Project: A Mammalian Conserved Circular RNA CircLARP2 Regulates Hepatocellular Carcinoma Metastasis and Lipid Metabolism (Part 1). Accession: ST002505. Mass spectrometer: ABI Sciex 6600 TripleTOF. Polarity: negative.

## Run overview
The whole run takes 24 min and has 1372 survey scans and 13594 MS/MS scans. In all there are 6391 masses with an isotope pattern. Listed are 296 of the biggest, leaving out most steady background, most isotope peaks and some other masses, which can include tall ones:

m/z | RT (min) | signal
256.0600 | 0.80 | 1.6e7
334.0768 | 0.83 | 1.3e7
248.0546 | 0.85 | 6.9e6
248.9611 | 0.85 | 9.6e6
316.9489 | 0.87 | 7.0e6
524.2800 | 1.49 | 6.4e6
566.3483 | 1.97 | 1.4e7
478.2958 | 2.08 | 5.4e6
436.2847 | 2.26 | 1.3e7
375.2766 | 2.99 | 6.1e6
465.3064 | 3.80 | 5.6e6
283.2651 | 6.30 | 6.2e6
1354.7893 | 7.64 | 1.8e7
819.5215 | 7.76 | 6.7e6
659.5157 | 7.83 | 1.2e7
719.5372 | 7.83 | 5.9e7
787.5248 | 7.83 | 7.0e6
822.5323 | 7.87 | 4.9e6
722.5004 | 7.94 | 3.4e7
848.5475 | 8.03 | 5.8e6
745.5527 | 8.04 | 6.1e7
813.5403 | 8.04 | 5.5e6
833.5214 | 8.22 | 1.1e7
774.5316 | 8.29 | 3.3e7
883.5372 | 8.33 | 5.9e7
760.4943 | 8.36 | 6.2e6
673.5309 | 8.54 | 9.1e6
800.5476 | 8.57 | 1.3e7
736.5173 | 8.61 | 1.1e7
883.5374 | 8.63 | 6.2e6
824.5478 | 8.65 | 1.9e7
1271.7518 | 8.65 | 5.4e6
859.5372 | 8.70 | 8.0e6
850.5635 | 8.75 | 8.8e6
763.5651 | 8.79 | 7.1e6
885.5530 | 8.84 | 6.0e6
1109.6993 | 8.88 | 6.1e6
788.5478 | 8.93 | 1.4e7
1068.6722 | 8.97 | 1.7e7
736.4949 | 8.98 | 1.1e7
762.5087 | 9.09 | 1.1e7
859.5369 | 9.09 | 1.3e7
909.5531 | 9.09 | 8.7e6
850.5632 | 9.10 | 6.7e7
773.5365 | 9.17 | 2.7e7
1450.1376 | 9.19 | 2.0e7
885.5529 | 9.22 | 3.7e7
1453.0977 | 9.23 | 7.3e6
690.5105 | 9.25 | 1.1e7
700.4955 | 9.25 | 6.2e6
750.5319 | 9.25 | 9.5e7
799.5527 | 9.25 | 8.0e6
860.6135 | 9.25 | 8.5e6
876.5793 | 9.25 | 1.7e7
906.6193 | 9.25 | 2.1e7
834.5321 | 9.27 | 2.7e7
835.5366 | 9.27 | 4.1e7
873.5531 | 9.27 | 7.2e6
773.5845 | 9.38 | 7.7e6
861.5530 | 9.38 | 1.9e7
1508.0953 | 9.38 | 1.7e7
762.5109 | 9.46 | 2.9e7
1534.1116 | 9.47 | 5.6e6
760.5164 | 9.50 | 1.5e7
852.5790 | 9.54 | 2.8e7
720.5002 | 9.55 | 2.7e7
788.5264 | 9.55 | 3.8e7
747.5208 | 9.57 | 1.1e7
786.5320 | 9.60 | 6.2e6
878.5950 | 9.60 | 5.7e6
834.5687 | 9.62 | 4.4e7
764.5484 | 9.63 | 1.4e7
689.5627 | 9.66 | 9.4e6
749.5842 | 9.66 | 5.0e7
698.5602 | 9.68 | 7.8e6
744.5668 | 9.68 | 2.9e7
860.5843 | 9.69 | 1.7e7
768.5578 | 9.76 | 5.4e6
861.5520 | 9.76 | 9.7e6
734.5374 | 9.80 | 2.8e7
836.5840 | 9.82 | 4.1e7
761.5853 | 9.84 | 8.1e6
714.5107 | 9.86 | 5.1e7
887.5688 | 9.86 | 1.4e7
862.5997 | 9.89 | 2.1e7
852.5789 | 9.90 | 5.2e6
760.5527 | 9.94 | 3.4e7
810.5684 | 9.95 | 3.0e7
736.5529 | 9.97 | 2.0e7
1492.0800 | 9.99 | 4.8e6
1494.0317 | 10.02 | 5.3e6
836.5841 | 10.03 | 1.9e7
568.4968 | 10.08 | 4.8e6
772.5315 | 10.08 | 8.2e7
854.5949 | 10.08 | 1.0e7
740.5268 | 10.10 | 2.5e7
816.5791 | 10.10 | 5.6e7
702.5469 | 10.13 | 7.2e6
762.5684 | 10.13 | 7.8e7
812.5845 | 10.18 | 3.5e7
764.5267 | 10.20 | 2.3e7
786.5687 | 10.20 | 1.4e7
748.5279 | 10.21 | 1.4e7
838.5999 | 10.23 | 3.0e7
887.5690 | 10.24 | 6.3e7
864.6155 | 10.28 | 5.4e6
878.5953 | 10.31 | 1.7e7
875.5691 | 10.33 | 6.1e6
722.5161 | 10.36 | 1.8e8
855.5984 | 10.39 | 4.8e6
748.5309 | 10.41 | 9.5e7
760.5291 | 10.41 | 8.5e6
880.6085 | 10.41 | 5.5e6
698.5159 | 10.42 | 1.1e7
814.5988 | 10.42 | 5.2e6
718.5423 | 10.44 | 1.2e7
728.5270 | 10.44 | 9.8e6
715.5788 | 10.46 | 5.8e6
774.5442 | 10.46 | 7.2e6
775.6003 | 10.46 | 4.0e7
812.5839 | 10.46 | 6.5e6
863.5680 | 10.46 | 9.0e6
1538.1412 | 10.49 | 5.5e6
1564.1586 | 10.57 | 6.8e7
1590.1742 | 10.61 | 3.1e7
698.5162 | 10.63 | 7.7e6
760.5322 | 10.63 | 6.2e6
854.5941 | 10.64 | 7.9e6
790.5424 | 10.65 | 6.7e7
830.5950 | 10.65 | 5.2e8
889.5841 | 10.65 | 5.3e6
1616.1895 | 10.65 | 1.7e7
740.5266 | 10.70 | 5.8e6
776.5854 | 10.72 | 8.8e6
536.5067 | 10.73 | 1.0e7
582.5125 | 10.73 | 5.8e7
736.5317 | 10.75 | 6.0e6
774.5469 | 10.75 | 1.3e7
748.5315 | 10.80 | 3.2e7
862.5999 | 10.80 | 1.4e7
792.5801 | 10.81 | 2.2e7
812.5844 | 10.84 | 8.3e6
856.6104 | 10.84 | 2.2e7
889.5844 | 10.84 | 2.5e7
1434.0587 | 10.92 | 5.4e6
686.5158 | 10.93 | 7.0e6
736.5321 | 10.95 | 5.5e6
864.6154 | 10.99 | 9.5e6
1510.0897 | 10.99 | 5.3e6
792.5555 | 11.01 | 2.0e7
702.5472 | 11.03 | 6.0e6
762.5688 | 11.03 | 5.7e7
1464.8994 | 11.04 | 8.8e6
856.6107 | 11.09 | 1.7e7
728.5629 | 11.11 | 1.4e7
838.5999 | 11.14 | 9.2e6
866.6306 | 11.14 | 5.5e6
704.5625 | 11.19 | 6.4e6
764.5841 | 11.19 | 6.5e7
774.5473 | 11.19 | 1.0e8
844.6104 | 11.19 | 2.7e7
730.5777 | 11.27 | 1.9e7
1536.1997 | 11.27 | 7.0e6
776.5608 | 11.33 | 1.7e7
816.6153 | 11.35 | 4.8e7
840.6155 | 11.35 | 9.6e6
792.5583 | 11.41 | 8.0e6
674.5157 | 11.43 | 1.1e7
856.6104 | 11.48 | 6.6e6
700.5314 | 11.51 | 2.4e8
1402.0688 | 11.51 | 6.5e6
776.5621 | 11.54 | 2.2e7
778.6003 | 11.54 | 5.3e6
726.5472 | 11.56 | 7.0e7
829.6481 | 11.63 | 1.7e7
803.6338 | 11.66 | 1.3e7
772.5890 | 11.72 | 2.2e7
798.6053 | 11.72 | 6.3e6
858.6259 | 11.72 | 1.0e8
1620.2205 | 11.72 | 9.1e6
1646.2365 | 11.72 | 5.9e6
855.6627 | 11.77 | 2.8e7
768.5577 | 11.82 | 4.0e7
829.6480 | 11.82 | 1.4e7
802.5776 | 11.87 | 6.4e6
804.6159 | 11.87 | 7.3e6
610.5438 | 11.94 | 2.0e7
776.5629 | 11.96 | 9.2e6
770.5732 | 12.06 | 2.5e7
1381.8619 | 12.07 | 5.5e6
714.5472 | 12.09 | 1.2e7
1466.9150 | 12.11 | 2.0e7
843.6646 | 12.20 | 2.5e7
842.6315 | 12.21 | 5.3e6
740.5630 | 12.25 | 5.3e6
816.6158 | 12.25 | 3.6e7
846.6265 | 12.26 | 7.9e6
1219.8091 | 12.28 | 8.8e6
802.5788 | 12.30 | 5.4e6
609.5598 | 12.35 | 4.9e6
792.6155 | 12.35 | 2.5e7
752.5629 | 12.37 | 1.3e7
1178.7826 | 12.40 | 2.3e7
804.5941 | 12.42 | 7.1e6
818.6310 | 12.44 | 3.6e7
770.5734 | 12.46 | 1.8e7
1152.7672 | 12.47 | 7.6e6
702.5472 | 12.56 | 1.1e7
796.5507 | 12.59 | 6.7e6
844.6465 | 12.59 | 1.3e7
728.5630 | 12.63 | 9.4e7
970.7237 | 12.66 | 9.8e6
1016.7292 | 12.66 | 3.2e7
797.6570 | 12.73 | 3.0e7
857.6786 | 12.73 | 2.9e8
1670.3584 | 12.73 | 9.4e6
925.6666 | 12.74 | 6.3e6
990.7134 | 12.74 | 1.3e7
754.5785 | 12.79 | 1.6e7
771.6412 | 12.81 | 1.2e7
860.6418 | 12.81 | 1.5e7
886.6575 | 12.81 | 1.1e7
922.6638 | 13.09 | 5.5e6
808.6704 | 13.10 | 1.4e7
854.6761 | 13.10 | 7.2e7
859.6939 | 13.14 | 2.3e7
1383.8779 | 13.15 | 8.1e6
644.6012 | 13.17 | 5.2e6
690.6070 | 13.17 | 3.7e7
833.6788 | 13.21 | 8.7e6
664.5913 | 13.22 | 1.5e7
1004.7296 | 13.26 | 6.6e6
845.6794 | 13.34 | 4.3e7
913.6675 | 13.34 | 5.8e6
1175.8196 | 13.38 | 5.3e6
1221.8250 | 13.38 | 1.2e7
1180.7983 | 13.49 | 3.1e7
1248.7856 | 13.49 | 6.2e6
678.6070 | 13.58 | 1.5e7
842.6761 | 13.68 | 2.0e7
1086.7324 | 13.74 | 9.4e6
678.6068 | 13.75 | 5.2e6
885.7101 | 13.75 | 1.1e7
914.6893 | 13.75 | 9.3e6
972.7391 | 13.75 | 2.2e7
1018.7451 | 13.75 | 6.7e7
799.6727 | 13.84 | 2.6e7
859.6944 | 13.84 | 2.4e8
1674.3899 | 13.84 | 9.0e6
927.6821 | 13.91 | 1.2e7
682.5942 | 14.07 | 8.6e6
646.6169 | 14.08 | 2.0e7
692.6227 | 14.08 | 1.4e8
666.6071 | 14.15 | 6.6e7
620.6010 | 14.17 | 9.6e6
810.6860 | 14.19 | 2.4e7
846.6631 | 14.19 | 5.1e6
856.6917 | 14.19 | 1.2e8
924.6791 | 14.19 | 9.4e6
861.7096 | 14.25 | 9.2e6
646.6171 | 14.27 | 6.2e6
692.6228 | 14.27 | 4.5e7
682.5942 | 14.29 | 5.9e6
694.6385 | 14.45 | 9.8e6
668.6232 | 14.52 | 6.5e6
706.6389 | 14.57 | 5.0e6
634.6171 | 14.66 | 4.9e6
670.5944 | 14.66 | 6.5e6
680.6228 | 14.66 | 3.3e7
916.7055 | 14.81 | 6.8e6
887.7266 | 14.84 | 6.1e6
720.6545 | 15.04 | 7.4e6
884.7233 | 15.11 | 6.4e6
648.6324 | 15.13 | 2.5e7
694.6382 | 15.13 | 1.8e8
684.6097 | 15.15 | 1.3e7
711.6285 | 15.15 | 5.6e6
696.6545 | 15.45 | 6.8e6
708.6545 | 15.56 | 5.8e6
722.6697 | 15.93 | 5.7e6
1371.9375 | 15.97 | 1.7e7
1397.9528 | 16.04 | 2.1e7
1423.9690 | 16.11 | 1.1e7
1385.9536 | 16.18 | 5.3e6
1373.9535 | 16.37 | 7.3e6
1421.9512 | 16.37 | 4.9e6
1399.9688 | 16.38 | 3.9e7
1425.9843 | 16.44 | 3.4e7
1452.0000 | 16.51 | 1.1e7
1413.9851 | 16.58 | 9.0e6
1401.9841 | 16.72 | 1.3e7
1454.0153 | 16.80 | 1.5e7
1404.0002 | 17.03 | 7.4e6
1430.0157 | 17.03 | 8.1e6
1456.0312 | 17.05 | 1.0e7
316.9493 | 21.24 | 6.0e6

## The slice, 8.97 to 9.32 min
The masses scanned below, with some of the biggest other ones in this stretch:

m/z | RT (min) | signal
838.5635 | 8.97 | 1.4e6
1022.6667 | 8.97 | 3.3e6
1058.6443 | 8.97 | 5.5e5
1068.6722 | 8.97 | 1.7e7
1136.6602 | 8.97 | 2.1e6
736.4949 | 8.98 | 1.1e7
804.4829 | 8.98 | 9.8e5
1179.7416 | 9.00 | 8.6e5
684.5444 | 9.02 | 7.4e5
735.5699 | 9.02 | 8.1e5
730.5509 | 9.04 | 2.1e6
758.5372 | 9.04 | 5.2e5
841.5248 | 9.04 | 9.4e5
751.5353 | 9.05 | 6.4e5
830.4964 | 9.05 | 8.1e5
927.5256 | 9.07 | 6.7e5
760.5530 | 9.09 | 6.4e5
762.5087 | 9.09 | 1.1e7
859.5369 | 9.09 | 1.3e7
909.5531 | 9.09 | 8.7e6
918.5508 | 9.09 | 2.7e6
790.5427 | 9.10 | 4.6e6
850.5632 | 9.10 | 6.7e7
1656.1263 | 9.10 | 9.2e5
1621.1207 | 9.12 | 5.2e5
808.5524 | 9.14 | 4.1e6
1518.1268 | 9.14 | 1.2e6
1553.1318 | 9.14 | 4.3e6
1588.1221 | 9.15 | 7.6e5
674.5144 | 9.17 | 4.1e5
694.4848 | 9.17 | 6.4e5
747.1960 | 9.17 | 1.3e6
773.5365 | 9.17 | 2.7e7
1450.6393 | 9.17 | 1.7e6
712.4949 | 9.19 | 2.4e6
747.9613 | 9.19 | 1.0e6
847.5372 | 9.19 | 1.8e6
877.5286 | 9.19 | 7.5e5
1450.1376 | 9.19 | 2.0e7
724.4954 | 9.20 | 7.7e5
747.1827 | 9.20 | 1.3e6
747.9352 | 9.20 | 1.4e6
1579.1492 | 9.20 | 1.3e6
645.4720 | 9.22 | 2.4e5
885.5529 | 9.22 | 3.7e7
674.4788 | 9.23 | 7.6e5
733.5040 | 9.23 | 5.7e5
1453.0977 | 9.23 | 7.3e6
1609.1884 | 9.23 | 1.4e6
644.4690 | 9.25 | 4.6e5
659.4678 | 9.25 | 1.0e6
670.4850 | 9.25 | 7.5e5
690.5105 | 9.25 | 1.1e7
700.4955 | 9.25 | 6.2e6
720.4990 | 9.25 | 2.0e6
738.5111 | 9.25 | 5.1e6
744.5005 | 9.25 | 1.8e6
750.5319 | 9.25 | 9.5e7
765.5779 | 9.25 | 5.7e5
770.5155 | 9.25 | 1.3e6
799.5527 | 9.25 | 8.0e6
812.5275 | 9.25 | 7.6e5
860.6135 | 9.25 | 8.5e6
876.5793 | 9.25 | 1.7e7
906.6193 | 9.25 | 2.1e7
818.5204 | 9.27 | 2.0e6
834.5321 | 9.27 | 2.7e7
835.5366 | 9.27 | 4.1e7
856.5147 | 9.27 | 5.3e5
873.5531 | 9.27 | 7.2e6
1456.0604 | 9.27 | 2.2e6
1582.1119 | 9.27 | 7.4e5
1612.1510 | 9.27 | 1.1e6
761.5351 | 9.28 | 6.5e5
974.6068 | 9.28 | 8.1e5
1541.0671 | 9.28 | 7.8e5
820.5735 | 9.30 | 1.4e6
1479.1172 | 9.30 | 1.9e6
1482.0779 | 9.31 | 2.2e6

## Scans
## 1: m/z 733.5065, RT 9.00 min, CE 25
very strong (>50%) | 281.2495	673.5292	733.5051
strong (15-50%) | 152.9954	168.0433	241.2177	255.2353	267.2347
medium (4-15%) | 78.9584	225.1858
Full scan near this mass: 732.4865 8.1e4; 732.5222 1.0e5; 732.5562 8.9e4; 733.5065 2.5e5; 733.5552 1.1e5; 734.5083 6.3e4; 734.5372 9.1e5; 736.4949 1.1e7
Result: Level 3: PG 15:0_18:1 | C39H75O10P | [M-H]-.

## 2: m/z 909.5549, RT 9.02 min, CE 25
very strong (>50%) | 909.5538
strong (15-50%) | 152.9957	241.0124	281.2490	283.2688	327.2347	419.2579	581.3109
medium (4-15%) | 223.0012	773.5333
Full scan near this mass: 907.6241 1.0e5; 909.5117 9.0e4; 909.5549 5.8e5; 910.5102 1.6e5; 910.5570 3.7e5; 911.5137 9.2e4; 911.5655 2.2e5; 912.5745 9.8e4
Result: The ion is C49H82O13P-. Confidence 0.99.

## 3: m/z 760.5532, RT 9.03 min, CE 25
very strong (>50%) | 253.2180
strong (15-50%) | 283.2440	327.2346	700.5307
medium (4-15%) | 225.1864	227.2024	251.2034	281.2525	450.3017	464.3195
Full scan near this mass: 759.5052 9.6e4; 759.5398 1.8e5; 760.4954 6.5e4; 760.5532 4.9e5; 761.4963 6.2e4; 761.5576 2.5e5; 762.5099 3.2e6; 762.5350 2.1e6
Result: Losses from the precursor: C2H4O2 to 700.5307. Best ion formula, uncertain: C41H79NO9P-. Confidence 0.61.

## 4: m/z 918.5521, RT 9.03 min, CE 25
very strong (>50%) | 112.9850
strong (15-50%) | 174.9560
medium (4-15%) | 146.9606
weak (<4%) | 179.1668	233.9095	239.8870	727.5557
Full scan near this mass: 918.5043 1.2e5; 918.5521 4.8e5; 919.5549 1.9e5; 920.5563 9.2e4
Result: The ion is C48H82NNaO12P-. This ion alone may not settle the call. Confidence 0.97.

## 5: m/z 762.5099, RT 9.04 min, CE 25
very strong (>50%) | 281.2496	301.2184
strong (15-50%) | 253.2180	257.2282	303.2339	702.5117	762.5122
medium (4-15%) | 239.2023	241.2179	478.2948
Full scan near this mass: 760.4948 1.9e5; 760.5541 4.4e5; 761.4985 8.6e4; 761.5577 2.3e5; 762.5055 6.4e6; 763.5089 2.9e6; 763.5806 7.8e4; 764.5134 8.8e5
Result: Peaks explained: 303.2339 C20H31O2-, 301.2184 C20H29O2-, 281.2496 C18H33O2-, 257.2282 C19H29-, 253.2180 C16H29O2-, 241.2179 C15H29O2-. Level 3: PE 18:1_20:5 | C43H74NO8P | [M-H]-.

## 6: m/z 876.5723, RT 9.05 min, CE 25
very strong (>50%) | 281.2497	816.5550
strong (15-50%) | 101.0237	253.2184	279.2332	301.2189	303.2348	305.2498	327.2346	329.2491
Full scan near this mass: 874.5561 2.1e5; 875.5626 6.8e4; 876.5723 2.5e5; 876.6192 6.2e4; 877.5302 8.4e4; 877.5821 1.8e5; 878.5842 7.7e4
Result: Best ion formula, uncertain: C43H81F3NO13-. This ion alone may not settle the call. Confidence 0.59.

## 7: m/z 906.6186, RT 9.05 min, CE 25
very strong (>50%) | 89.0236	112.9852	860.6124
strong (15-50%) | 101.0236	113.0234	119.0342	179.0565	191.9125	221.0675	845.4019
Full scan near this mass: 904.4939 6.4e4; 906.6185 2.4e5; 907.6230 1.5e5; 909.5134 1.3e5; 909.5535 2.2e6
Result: Losses from the precursor: CH2O2 to 860.6124. The ion is C47H88NO15-.

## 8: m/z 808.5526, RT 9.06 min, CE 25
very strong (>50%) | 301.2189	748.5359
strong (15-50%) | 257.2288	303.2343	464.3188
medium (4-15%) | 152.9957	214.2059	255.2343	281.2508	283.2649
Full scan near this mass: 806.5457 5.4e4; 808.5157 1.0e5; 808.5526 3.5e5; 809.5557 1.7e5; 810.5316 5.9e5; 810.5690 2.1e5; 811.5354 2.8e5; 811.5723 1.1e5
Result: A weak lead: PC O-36:6, C44H78NO7P, [M+HCOO]-. Confidence 0.60.

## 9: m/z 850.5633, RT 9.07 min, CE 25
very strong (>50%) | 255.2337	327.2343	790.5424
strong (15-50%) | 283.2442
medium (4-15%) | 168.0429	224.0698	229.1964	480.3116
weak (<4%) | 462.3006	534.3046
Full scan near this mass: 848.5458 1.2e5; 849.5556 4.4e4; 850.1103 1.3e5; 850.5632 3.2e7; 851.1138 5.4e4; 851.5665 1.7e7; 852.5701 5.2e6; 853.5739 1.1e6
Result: Fragments are those of a phosphatidylcholine. Mass fits PC 16:0_22:6, C46H80NO8P, as [M+HCOO]-. Chain lengths come from the fragments; sn-positions and double-bond positions are open.

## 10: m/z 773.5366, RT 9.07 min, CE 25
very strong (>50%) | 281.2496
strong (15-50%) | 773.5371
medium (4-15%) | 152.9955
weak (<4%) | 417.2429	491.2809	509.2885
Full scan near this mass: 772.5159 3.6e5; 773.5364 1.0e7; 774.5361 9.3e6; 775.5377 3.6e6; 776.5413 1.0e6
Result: Lipid: PG 18:1_18:1 (C42H79O10P, [M-H]-).

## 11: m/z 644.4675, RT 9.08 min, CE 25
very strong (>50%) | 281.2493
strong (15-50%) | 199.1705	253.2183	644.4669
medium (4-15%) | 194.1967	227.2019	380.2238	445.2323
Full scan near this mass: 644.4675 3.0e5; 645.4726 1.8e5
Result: Peaks explained: 281.2493 C18H33O2-, 253.2183 C16H29O2-, 227.2019 C14H27O2-, 199.1705 C12H23O2-. A weak lead: PE O-30:2, C35H68NO7P, [M-H]-. Confidence 0.97.

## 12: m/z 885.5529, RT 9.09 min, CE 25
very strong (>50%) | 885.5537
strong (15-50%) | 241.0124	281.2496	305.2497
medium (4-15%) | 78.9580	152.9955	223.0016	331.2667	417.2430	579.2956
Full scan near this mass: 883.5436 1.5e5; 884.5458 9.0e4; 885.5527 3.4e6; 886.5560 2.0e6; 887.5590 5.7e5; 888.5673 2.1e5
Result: Assigned ions: 305.2497 C20H33O2-, 241.0124 C6H10O8P-. The fragments point to phosphatidylinositol: PI 18:1_20:3, C47H83O13P, [M-H]-.

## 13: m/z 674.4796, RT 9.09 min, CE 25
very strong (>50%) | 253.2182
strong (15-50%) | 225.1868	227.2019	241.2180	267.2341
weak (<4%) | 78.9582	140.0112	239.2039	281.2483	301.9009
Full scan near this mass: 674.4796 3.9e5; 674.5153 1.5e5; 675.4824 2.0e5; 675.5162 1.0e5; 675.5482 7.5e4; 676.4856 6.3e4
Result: Fragments: 267.2341 C17H31O2-, 253.2182 C16H29O2-. Lipid: PE 31:1 (C36H70NO8P, [M-H]-).

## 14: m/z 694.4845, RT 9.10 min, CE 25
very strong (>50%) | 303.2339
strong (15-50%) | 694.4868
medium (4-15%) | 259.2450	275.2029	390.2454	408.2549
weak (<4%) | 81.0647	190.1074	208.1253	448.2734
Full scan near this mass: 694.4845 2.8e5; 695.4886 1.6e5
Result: Ion C39H69NO7P-, likely [M-H]- of C39H70NO7P; structure open. Confidence 0.98.

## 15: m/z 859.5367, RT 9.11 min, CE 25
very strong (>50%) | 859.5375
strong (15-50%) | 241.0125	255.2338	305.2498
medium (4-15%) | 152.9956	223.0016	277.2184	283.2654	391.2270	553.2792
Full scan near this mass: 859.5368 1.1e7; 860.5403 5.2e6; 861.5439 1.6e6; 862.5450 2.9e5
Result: Fragments are those of a phosphatidylinositol. Mass fits PI 16:0_20:3, C45H81O13P, as [M-H]-. Double-bond positions are not determined.

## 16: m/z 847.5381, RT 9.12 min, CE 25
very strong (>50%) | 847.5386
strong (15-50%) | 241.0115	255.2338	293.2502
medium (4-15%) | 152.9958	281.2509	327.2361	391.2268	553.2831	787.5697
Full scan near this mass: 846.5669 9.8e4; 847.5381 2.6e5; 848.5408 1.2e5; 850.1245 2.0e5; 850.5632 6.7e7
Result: Fragments are those of a phosphatidylinositol. Mass fits PI 16:0_19:2, C44H81O13P, as [M-H]-. Double-bond positions are not determined.

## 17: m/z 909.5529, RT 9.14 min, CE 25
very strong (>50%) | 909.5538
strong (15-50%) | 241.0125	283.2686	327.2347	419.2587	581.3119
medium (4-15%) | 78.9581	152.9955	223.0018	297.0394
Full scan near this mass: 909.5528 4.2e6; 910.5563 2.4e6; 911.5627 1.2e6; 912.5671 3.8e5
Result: Lipid PI 40:6 (C49H83O13P, [M-H]-), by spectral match.

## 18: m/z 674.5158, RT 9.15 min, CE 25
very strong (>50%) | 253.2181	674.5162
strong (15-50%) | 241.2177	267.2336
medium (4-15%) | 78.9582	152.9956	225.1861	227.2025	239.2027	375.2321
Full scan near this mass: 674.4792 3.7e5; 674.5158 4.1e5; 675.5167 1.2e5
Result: Fragment formulas: 253.2181 C16H29O2-, 241.2177 C15H29O2-. The ion is C37H73NO7P-. Confidence 0.95.

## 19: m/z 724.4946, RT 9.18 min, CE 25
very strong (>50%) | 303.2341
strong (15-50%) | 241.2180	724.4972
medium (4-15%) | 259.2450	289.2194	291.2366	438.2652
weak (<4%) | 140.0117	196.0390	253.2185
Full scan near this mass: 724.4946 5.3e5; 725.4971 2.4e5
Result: phosphatidylethanolamine; PE 15:0_20:4; C40H72NO8P; [M-H]-. Double-bond positions are not determined.

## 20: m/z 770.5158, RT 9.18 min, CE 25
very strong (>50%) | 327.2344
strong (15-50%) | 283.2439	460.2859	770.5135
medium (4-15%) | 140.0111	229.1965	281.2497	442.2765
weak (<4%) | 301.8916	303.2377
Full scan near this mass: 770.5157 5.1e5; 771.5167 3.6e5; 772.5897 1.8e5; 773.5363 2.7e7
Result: Ion C45H73NO7P-, likely [M-H]- of C45H74NO7P; structure open. Confidence 0.96.

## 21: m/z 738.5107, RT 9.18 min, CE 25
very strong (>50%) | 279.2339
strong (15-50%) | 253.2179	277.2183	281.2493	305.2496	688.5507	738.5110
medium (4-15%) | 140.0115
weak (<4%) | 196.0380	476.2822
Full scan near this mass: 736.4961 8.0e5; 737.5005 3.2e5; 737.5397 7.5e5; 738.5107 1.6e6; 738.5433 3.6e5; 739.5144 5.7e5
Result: Fragment formulas: 305.2496 C20H33O2-, 279.2339 C18H31O2-, 277.2183 C18H29O2-. Lipid: PE 18:2_18:2 (C41H74NO8P, [M-H]-).

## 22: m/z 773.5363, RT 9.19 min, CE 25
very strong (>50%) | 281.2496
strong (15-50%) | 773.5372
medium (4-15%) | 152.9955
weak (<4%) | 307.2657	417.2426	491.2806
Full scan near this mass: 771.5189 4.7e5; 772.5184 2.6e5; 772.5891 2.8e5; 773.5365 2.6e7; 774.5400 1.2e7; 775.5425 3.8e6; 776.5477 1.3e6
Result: Assigned product ions: 281.2496 C18H33O2-, 152.9955 C3H6O5P-. Level 3: PG 18:1_18:1 | C42H79O10P | [M-H]-.

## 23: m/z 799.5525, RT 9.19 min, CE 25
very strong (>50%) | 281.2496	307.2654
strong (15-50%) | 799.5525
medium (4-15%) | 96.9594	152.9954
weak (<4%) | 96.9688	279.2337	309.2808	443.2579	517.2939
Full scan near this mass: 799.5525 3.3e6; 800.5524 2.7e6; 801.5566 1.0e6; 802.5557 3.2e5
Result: Fragment formulas: 307.2654 C20H35O2-, 281.2496 C18H33O2-. The fragments point to phosphatidylglycerol (or its isomer BMP): PG 18:1_20:2, C44H81O10P, [M-H]-.

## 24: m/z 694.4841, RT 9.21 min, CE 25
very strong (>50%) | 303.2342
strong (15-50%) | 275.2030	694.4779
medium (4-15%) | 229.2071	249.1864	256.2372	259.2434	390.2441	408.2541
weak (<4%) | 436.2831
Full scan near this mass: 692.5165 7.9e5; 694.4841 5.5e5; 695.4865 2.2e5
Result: Assigned product ions: 408.2541 C19H39NO6P-, 303.2342 C20H31O2-, 275.2030 C18H27O2-, 259.2434 C19H31-. Ion C39H69NO7P-, likely [M-H]- of C39H70NO7P; structure open. Confidence 0.97.

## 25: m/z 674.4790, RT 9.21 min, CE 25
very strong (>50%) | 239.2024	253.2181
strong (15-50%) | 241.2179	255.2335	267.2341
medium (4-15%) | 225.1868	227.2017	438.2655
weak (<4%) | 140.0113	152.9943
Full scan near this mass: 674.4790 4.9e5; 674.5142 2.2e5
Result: Assigned ions: 267.2341 C17H31O2-, 253.2181 C16H29O2-, 241.2179 C15H29O2-, 239.2024 C15H27O2-. [M-H]- of PE 31:1, C36H70NO8P (rule-based lipid annotation). Sum composition; the individual chains are not resolved.

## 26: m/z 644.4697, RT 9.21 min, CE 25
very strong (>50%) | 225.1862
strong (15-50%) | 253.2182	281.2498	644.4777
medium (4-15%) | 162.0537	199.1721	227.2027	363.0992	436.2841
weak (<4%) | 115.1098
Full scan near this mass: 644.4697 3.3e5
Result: Ion C35H67NO7P-, likely [M-H]- of C35H68NO7P; structure open. Confidence 1.00.

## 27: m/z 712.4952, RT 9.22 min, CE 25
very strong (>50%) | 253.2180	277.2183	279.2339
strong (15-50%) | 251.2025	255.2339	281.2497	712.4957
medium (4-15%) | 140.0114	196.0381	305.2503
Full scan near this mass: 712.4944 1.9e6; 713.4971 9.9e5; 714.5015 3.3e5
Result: Assigned product ions: 277.2183 C18H29O2-, 253.2180 C16H29O2-. [M-H]- of PE 34:3, C39H72NO8P (rule-based lipid annotation). Only the total of carbons and double bonds is known.

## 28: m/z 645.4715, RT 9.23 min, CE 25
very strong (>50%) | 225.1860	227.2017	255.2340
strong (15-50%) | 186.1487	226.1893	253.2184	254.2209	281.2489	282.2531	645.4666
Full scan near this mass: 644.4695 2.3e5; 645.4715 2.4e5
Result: Likely the lipid PE O-30:2 (C35H68NO7P, [M-H]-). What was isolated is the M+1 isotope of that ion. Confidence 0.88.

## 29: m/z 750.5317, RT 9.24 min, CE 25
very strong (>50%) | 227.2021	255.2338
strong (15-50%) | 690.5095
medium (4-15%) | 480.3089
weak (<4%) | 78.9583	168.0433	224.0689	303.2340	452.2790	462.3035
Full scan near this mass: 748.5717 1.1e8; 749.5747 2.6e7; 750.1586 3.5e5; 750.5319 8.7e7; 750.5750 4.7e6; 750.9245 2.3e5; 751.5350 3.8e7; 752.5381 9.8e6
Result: Level 3: PC 14:0_16:0 | C38H76NO8P | [M+HCOO]-.

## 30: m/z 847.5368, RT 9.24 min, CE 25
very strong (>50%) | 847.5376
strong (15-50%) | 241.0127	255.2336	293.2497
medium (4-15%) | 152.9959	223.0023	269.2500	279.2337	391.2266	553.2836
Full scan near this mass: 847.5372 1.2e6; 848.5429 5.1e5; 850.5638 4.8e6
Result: phosphatidylinositol; PI 35:2; C44H81O13P; [M-H]-.

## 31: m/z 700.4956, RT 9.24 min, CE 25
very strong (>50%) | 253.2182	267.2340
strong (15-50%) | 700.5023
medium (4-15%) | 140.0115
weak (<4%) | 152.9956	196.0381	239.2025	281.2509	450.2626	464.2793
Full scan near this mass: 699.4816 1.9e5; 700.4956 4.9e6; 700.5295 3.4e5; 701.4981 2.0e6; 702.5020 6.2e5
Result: Fragment formulas: 267.2340 C17H31O2-, 253.2182 C16H29O2-, 140.0115 C2H7NO4P-. Lipid: PE 16:1_17:1 (C38H72NO8P, [M-H]-). Chain lengths come from the fragments; sn-positions and double-bond positions are open.

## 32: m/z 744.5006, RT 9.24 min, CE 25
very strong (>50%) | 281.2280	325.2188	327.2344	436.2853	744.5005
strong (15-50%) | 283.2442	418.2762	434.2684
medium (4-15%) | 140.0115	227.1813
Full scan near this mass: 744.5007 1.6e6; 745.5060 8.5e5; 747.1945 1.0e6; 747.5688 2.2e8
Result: Fragments: 436.2853 C21H43NO6P-, 327.2344 C22H31O2-, 281.2280 C21H29-. Lipid PE O-38:8 (C43H72NO7P, [M-H]-); chains and positions are not fixed. Confidence 0.96.

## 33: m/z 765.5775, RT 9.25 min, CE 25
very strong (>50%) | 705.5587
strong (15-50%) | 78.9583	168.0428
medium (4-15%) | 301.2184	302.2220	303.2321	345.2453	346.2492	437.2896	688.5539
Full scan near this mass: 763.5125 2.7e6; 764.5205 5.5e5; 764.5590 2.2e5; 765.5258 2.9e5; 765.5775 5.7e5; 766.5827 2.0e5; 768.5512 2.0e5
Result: Lipid SM 34:0;O3 (C39H81N2O7P, [M+HCOO]-); chains and positions are not fixed. Confidence 0.90.

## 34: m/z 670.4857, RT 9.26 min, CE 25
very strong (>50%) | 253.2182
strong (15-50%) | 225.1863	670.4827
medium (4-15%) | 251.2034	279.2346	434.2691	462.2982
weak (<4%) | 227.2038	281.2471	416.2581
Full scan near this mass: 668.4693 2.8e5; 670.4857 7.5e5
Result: Ion C37H69NO7P-, likely [M-H]- of C37H70NO7P; structure open. Confidence 0.99.

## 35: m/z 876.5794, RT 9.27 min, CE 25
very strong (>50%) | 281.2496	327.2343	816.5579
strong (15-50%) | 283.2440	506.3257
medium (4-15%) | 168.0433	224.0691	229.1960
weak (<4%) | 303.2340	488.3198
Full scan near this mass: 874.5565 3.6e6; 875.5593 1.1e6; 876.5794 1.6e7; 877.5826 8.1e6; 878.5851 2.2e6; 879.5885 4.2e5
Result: Fragments are those of a phosphatidylcholine. Mass fits PC 18:1_22:6, C48H82NO8P, as [M+HCOO]-.

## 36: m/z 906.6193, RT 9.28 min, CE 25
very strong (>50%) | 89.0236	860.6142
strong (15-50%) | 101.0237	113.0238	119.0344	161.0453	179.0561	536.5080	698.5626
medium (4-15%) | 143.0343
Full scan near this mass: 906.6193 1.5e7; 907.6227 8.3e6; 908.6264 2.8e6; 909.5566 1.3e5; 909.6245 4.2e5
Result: The ion is C47H88NO15-. Confidence 0.97.

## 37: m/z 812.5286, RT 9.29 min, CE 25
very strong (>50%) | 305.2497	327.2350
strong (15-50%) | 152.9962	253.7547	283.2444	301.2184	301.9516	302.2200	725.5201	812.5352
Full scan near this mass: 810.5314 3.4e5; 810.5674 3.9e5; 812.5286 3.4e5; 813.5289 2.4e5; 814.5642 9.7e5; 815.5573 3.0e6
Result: Ion C47H75NO8P-, likely [M-H]- of C47H76NO8P; structure open. This scan alone may not settle the call. Confidence 0.84.

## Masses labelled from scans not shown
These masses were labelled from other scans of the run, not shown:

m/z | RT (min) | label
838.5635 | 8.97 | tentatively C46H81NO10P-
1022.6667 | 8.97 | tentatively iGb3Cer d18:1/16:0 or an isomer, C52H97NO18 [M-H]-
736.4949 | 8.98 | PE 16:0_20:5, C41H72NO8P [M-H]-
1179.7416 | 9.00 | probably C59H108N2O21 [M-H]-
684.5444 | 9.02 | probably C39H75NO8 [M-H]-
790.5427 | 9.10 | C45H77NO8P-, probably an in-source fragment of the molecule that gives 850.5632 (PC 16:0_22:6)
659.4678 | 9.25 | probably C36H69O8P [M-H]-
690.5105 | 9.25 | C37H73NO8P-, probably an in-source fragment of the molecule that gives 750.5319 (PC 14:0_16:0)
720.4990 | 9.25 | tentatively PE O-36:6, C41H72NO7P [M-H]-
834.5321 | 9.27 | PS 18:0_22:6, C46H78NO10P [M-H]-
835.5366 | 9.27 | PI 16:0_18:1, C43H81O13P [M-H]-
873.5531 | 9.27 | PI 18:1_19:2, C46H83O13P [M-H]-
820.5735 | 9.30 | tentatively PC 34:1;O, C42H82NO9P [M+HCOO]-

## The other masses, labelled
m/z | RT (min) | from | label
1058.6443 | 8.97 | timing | probably [M+Cl]- of the molecule that gives 1022.6667 (tentatively iGb3Cer d18:1/16:0 or an isomer)
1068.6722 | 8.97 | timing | probably [M+HCOO]- of the molecule that gives 1022.6667 (tentatively iGb3Cer d18:1/16:0 or an isomer)
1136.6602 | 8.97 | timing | probably [M+CF3COO]- of the molecule that gives 1022.6667 (tentatively iGb3Cer d18:1/16:0 or an isomer)
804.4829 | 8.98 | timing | probably [M-H+HCOONa]- of the molecule that gives 736.4949 (PE 16:0_20:5)
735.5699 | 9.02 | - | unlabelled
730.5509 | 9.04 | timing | probably [M+HCOO]- of the molecule that gives 684.5444 (C39H75NO8)
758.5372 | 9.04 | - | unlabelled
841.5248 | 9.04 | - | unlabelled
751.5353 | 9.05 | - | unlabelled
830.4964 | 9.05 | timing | probably [M-H+HCOONa]- of the molecule that gives 762.5087 (PE 18:1_20:5)
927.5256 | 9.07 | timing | probably [M-H+HCOONa]- of the molecule that gives 859.5369 (PI 16:0_20:3)
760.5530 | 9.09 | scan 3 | tentatively C41H79NO9P-
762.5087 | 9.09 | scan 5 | PE 18:1_20:5, C43H74NO8P [M-H]-
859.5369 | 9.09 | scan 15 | PI 16:0_20:3, C45H81O13P [M-H]-
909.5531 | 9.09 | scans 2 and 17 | putatively PI 40:6, C49H83O13P [M-H]-
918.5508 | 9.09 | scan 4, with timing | probably [M+HCOO+HCOONa]- of the molecule that gives 850.5632 (PC 16:0_22:6)
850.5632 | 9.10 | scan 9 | PC 16:0_22:6, C46H80NO8P [M+HCOO]-
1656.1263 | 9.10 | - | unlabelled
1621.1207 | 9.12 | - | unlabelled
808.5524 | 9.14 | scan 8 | tentatively PC O-36:6, C44H78NO7P [M+HCOO]-
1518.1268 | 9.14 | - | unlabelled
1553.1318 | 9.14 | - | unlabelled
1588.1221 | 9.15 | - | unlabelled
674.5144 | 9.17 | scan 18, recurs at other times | C37H73NO7P- (perhaps background, or a peak's tail)
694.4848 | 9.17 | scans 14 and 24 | probably C39H70NO7P [M-H]-
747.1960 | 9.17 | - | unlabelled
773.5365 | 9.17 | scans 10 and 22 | PG 18:1_18:1 or its isomer BMP, C42H79O10P [M-H]-
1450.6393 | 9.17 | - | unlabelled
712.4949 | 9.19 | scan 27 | PE 34:3, C39H72NO8P [M-H]-
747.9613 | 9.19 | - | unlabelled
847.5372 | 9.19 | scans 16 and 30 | PI 16:0_19:2, C44H81O13P [M-H]-
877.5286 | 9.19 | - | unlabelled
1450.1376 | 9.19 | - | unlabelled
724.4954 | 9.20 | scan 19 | PE 15:0_20:4, C40H72NO8P [M-H]-
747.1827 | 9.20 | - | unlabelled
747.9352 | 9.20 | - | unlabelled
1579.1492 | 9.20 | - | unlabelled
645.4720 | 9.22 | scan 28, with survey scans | probably an isotope peak of 644.4690
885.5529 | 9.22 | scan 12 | PI 18:1_20:3, C47H83O13P [M-H]-
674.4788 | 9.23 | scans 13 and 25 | PE 31:1, C36H70NO8P [M-H]-
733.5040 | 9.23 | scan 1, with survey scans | probably an isotope peak of 732.5007, and not the ion that its scan alone suggests
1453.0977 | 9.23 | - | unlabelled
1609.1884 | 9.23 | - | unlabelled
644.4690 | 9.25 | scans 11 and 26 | tentatively PE O-30:2, C35H68NO7P [M-H]-
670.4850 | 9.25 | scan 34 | probably C37H70NO7P [M-H]-
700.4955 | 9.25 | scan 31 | PE 16:1_17:1, C38H72NO8P [M-H]-
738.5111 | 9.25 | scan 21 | PE 18:2_18:2, C41H74NO8P [M-H]-
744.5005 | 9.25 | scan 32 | PE O-38:8, C43H72NO7P [M-H]-
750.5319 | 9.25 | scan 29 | PC 14:0_16:0, C38H76NO8P [M+HCOO]-
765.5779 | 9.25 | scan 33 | SM 34:0;O3, C39H81N2O7P [M+HCOO]-
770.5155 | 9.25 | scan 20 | probably C45H74NO7P [M-H]-
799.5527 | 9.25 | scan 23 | PG 18:1_20:2 or its isomer BMP, C44H81O10P [M-H]-
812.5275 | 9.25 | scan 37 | probably C47H76NO8P [M-H]-
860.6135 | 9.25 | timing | probably [M-H]- of the molecule that gives 906.6193 (C46H87NO13)
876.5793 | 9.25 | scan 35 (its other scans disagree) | PC 18:1_22:6, C48H82NO8P [M+HCOO]-
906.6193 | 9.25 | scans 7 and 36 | probably C47H88NO15-, which with 860.6135 and 974.6068 fits [M+HCOO]- of C46H87NO13
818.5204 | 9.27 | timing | probably [M+HCOO+HCOONa]- of the molecule that gives 750.5319 (PC 14:0_16:0)
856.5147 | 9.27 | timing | probably [M+Na-2H]- of the molecule that gives 834.5321 (PS 18:0_22:6)
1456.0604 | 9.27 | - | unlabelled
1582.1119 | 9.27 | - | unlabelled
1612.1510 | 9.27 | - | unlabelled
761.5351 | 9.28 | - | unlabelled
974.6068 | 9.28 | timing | probably [M+HCOO+HCOONa]- of the molecule that gives 906.6193 (C46H87NO13)
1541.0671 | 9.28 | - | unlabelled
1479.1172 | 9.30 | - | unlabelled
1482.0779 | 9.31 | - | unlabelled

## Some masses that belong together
- At 8.97 min, 4 masses probably come from one molecule, tentatively iGb3Cer d18:1/16:0 or an isomer (C52H97NO18): 1022.6667 [M-H]-, 1068.6722 [M+HCOO]-, 1058.6443 [M+Cl]- and 1136.6602 [M+CF3COO]-.
- At 8.98 min, 2 masses probably come from one molecule, PE 16:0_20:5 (C41H72NO8P): 736.4949 [M-H]- and 804.4829 [M-H+HCOONa]-.
- At 9.02 min, 2 masses probably come from one molecule, C39H75NO8: 684.5444 [M-H]- and 730.5509 [M+HCOO]-.
- At 9.09 min, 2 masses probably come from one molecule, PI 16:0_20:3 (C45H81O13P): 859.5369 [M-H]- and 927.5256 [M-H+HCOONa]-.
- At 9.09 min, 2 masses probably come from one molecule, PE 18:1_20:5 (C43H74NO8P): 762.5087 [M-H]- and 830.4964 [M-H+HCOONa]-.
- At 9.10 min, 3 masses probably come from one molecule, PC 16:0_22:6 (C46H80NO8P): 850.5632 [M+HCOO]-, 918.5508 [M+HCOO+HCOONa]- and 790.5427 fragment.
- At 9.25 min, 3 masses probably come from one molecule, PC 14:0_16:0 (C38H76NO8P): 750.5319 [M+HCOO]-, 818.5204 [M+HCOO+HCOONa]- and 690.5105 fragment.
- At 9.25 min, 3 masses probably come from one molecule, C46H87NO13: 906.6193 [M+HCOO]-, 860.6135 [M-H]- and 974.6068 [M+HCOO+HCOONa]-.
- At 9.27 min, 2 masses probably come from one molecule, PS 18:0_22:6 (C46H78NO10P): 834.5321 [M-H]- and 856.5147 [M+Na-2H]-.